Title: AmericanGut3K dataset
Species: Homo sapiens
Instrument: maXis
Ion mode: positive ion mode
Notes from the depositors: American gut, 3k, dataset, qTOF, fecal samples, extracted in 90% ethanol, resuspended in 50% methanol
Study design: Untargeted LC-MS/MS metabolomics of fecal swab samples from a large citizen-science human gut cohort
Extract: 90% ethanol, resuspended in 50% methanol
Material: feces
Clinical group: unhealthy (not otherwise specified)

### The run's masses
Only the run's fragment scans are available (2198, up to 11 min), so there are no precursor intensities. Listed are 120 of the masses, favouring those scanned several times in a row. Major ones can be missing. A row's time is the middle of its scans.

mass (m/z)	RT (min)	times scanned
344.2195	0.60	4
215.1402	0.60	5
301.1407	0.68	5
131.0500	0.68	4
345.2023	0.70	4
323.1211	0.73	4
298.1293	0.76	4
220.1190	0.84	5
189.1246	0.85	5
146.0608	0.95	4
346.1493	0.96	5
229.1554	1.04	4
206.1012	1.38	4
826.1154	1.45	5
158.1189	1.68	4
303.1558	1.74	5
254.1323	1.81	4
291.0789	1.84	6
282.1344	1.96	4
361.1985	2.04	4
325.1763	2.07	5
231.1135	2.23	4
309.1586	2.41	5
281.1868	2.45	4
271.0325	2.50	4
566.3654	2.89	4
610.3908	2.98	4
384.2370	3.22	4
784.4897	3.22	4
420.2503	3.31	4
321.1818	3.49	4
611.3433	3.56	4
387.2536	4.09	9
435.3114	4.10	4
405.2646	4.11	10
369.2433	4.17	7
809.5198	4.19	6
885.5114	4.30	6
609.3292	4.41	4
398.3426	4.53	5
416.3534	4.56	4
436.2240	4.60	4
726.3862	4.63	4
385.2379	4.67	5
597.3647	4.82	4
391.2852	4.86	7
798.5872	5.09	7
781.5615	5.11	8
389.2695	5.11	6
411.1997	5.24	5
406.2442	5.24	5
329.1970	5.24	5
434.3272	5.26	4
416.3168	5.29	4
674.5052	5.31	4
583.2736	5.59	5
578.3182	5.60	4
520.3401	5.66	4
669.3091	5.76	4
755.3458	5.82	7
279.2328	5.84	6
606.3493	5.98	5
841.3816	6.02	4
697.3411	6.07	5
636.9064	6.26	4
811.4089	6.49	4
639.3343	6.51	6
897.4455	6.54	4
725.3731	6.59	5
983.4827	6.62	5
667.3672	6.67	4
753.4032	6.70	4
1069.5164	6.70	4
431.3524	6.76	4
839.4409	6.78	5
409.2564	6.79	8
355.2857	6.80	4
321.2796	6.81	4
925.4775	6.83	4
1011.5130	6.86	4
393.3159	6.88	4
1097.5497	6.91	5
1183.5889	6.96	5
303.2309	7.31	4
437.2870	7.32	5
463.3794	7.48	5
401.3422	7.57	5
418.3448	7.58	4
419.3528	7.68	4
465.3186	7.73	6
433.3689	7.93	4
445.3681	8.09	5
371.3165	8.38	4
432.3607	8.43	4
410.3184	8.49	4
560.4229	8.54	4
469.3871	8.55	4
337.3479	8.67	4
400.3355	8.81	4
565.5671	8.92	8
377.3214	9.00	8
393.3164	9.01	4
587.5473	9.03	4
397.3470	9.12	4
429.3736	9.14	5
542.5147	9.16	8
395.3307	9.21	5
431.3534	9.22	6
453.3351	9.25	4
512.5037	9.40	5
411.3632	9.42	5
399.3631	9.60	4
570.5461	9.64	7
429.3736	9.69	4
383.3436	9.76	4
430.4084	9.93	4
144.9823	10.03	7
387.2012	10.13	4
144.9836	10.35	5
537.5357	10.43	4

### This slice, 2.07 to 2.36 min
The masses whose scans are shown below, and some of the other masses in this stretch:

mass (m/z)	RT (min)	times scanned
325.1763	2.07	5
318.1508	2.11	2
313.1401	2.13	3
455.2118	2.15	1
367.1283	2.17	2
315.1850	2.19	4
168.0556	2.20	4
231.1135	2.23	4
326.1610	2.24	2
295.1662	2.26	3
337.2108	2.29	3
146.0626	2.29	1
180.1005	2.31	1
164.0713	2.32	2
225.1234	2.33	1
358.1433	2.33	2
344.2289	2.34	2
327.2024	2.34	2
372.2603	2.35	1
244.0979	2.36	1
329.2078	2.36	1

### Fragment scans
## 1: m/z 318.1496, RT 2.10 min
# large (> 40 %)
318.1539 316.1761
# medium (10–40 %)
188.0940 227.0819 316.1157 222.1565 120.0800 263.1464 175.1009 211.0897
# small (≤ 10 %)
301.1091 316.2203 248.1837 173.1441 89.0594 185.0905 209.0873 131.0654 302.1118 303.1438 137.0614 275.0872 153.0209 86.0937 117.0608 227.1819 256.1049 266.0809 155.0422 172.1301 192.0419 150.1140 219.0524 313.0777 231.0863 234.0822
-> Fragments with one fitting formula: 150.1140 C6H16NO3+, 137.0614 C8H9O2+, 89.0594 C4H9O2+. Commonly read as 89.0594 (polyethylene glycol unit), though other structures fit.

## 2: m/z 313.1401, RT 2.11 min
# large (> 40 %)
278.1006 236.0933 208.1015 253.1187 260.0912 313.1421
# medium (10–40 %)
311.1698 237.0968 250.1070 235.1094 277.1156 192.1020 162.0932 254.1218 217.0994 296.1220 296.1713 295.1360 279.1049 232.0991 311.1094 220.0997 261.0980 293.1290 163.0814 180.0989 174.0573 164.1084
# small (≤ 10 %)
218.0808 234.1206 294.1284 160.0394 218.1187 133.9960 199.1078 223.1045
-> Tentative composition C14H21N2O6+. This scan alone may not settle the call.

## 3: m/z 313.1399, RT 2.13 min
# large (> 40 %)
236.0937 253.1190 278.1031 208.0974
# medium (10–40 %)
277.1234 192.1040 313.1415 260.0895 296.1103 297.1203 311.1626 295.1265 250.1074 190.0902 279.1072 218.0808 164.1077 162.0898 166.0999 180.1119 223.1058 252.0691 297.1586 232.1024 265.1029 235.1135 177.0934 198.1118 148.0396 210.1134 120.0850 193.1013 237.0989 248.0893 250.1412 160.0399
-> The ion is C14H21N2O6+.
Annotated peaks: 148.0396 C8H6NO2+ (C6H15NO4 lost) | 160.0399 C9H6NO2+ | 164.1077 C10H14NO+ (C4H7NO5 lost) | 166.0999 C10H14O2+• | 192.1040 C11H14NO2+ (C3H7NO4 lost) | 208.0974 C11H14NO3+ (C3H7NO3 lost) | 210.1134 C11H16NO3+ (C3H5NO3 lost) | 236.0937 C12H14NO4+ (C2H7NO2 lost) | 250.1074 C13H16NO4+ (CH5NO2 lost) | 253.1190 C12H17N2O4+ (C2H4O2 lost) | 278.1031 C14H16NO5+ (H2O + NH3 lost) | 297.1203 C14H19NO6+• | 313.1415 C14H21N2O6+ precursor

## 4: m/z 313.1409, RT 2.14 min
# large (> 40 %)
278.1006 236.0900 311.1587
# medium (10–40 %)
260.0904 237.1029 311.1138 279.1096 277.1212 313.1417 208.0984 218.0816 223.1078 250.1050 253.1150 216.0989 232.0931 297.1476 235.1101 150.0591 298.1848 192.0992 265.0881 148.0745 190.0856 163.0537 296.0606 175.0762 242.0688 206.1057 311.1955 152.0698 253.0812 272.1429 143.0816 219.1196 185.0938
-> Tentative composition C14H21N2O6+. This scan alone may not settle the call.

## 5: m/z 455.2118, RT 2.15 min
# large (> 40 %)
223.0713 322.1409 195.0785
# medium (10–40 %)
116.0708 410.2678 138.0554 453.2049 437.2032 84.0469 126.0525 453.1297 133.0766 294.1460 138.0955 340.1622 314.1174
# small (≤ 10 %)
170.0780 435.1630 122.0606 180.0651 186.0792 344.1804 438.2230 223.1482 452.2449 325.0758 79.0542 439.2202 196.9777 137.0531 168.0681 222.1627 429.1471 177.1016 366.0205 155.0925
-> Tentative composition C18H32N4NaO8+.
Annotated peaks: 79.0542 C6H7+ | 116.0708 C5H10NO2+ | 122.0606 C7H8NO+ | 133.0766 C8H9N2+ | 138.0554 C7H8NO2+ | 170.0780 C3H12N3O5+ | 177.1016 C8H14N2NaO+ | 294.1460 C14H20N3O4+ | 325.0758 C10H14N4NaO7+ (C8H18O lost) | 344.1804 C13H27N3NaO6+ (C5H5NO2 lost) | 437.2032 C18H30N4NaO7+ (H2O lost)

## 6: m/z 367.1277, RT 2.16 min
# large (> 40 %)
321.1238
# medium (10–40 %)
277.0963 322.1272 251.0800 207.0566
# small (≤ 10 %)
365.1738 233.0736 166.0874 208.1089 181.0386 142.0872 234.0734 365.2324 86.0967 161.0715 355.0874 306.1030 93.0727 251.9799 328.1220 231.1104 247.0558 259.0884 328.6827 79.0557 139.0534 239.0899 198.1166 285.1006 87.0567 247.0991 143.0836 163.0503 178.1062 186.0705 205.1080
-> Likely formula C20H18N2O5 ([M+H]+, ion C20H19N2O5+). This scan alone may not settle the call.
Annotated peaks: 142.0872 C7H12NO2+ | 161.0715 C9H9N2O+ | 166.0874 C9H12NO2+ | 207.0566 C13H7N2O+ (C7H12O4 lost) | 233.0736 C15H9N2O+ (C5H10O4 lost) | 251.0800 C12H13NO5+• | 277.0963 C14H15NO5+• | 321.1238 C19H17N2O3+ (CH2O2 lost)

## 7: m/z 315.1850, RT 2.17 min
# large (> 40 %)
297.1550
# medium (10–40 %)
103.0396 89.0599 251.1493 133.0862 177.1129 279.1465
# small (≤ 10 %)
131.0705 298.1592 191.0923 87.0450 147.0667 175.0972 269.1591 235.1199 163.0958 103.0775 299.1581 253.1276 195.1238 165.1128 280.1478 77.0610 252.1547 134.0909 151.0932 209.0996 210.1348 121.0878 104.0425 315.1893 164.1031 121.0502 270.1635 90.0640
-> Likely magnesium adduct ion: MgC15H31O3S+.

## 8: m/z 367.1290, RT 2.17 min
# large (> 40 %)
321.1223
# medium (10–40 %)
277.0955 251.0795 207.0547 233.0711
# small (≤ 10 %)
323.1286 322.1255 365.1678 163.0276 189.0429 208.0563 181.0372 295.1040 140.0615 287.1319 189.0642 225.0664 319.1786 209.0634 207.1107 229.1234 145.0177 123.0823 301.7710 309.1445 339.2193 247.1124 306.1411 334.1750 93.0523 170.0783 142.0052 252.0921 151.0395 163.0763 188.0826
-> Tentative composition C20H19N2O5+. This scan alone may not settle the call.

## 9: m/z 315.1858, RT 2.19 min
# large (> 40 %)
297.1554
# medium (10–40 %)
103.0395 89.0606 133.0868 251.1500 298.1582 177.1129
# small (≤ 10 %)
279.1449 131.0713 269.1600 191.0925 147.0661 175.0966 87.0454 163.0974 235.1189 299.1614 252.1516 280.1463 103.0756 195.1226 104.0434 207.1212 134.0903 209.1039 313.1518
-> Likely magnesium adduct ion: MgC15H31O3S+.

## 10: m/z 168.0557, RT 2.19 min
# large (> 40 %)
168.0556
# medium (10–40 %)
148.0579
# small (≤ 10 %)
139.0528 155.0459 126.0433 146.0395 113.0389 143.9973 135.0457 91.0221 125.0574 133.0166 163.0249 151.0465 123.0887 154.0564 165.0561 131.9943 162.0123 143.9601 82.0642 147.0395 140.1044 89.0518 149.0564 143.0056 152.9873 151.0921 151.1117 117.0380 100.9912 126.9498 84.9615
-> Fragments with one fitting formula: 113.0389 C9H5+.

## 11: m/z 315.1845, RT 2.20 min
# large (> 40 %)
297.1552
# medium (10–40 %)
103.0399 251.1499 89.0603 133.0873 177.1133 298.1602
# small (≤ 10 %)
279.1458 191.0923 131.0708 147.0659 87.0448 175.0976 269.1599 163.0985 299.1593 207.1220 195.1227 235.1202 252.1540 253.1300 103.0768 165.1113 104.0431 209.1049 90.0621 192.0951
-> Likely magnesium adduct ion: MgC15H31O3S+.

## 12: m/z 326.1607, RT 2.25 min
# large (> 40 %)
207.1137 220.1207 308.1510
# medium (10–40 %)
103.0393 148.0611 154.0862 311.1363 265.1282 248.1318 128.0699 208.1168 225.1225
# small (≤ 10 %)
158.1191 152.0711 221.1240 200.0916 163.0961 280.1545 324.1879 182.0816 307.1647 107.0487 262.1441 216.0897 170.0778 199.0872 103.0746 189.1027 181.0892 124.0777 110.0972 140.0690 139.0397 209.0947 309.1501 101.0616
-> Precursor loses H2O to 308.1510. Fragments with one fitting formula: 158.1191 C8H16NO2+, 110.0972 C7H12N+, 103.0393 C4H7O3+.

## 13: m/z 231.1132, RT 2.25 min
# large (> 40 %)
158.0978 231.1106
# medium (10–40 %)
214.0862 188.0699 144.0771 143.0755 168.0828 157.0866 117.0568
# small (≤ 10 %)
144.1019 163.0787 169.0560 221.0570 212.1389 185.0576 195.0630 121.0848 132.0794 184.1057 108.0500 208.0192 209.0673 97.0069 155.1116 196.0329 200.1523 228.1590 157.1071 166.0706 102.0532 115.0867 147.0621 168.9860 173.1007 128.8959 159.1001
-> Likely formula C13H14N2O2 ([M+H]+, ion C13H15N2O2+).
Annotated peaks: 115.0867 C5H11N2O+ (C8H4O lost) | 158.0978 C11H12N+ (C2H3NO2 lost) | 214.0862 C13H12NO2+ (NH3 lost)
Ranked candidates for C13H14N2O2 [M+H]+: Tetrahydroharman-3-carboxylic acid, CC1NC(C(=O)O)Cc2c1[nH]c1ccccc21, p=0.43 | none of these, p=0.57

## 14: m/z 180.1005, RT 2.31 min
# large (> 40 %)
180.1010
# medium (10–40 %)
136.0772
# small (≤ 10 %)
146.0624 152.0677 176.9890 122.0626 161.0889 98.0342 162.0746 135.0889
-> Tentative composition C8H15NNaO2+. This scan alone may not settle the call.

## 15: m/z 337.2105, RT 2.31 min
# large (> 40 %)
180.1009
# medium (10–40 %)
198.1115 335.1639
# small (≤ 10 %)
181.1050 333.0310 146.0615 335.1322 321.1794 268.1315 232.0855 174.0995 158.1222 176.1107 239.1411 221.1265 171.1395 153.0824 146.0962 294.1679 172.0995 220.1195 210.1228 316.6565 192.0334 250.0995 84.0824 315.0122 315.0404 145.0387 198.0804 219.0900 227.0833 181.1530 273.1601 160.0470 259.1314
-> Tentative composition C16H30N2NaO4+.
Annotated peaks: 146.0615 C9H8NO+ | 180.1009 C8H15NNaO2+ (C8H15NO2 lost) | 198.1115 C8H17NNaO3+ (C8H13NO lost)

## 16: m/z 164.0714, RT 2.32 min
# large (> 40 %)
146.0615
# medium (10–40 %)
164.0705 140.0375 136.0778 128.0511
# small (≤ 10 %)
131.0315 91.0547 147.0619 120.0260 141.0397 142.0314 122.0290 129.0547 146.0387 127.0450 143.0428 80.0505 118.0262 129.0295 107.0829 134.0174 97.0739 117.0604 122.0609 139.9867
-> Likely formula C9H9NO2 ([M+H]+, ion C9H10NO2+).
Annotated peaks: 91.0547 C7H7+ (C2H3NO2 lost) | 128.0511 C9H6N+ (2 H2O lost) | 146.0615 C9H8NO+ (H2O lost) | 164.0705 C9H10NO2+ precursor
Ranked candidates for C9H9NO2 [M+H]+: 3-hydroxy-3-methyloxindole, CC1(O)C(=O)Nc2ccccc21, p=0.22 | none of these, p=0.78

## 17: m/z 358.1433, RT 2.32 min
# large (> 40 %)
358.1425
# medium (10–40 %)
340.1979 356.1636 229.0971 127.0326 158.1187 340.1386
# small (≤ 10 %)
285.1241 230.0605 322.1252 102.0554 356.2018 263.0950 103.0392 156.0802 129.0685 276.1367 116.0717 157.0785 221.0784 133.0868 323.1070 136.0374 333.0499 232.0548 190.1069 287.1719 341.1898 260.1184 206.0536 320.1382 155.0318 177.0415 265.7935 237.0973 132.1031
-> Precursor loses H2O + NH3 to 323.1070. Fragments with one fitting formula: 158.1187 C8H16NO2+, 132.1031 C6H14NO2+, 116.0717 C5H10NO2+, 103.0392 C4H7O3+, 102.0554 C4H8NO2+.

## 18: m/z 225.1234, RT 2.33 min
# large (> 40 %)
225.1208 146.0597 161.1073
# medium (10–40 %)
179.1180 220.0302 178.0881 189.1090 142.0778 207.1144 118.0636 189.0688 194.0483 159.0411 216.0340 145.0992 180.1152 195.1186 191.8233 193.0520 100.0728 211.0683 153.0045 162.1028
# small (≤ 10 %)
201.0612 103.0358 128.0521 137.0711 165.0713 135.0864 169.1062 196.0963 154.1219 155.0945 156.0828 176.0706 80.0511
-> Precursor loses H2O to 207.1144, CH2O2 to 179.1180, CH2O2 + H2O to 161.1073. Fragments with one fitting formula: 162.1028 C9H12N3+, 161.1073 C10H13N2+.

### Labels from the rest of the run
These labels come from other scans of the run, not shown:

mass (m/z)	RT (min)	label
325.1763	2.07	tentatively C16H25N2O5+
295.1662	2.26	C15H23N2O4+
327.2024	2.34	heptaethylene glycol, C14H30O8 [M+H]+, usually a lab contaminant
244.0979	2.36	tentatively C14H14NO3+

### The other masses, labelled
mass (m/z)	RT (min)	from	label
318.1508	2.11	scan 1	unknown
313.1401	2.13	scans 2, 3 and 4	tentatively C14H21N2O6+
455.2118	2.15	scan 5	tentatively C18H32N4NaO8+
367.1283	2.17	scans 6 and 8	probably C20H18N2O5 [M+H]+
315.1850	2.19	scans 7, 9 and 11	probably a magnesium adduct ion, in a PEG-type series, so probably a contaminant
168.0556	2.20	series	likely a PEG-type polymer or detergent, in a series 44.026 Da apart in neutral mass
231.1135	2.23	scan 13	probably C13H14N2O2 [M+H]+
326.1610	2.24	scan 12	unknown
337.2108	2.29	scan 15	tentatively C16H30N2NaO4+
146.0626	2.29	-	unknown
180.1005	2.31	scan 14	tentatively C8H15NNaO2+
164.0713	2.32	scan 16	probably C9H9NO2 [M+H]+
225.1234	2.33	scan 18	unknown
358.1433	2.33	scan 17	unknown
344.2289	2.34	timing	probably [M+NH4]+ of the molecule that gives 327.2024 (heptaethylene glycol), usually a lab contaminant
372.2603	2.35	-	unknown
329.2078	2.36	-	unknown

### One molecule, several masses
- At 2.34 min, 2 masses probably come from one molecule, heptaethylene glycol (C14H30O8), usually a lab contaminant: 327.2024 [M+H]+ and 344.2289 [M+NH4]+.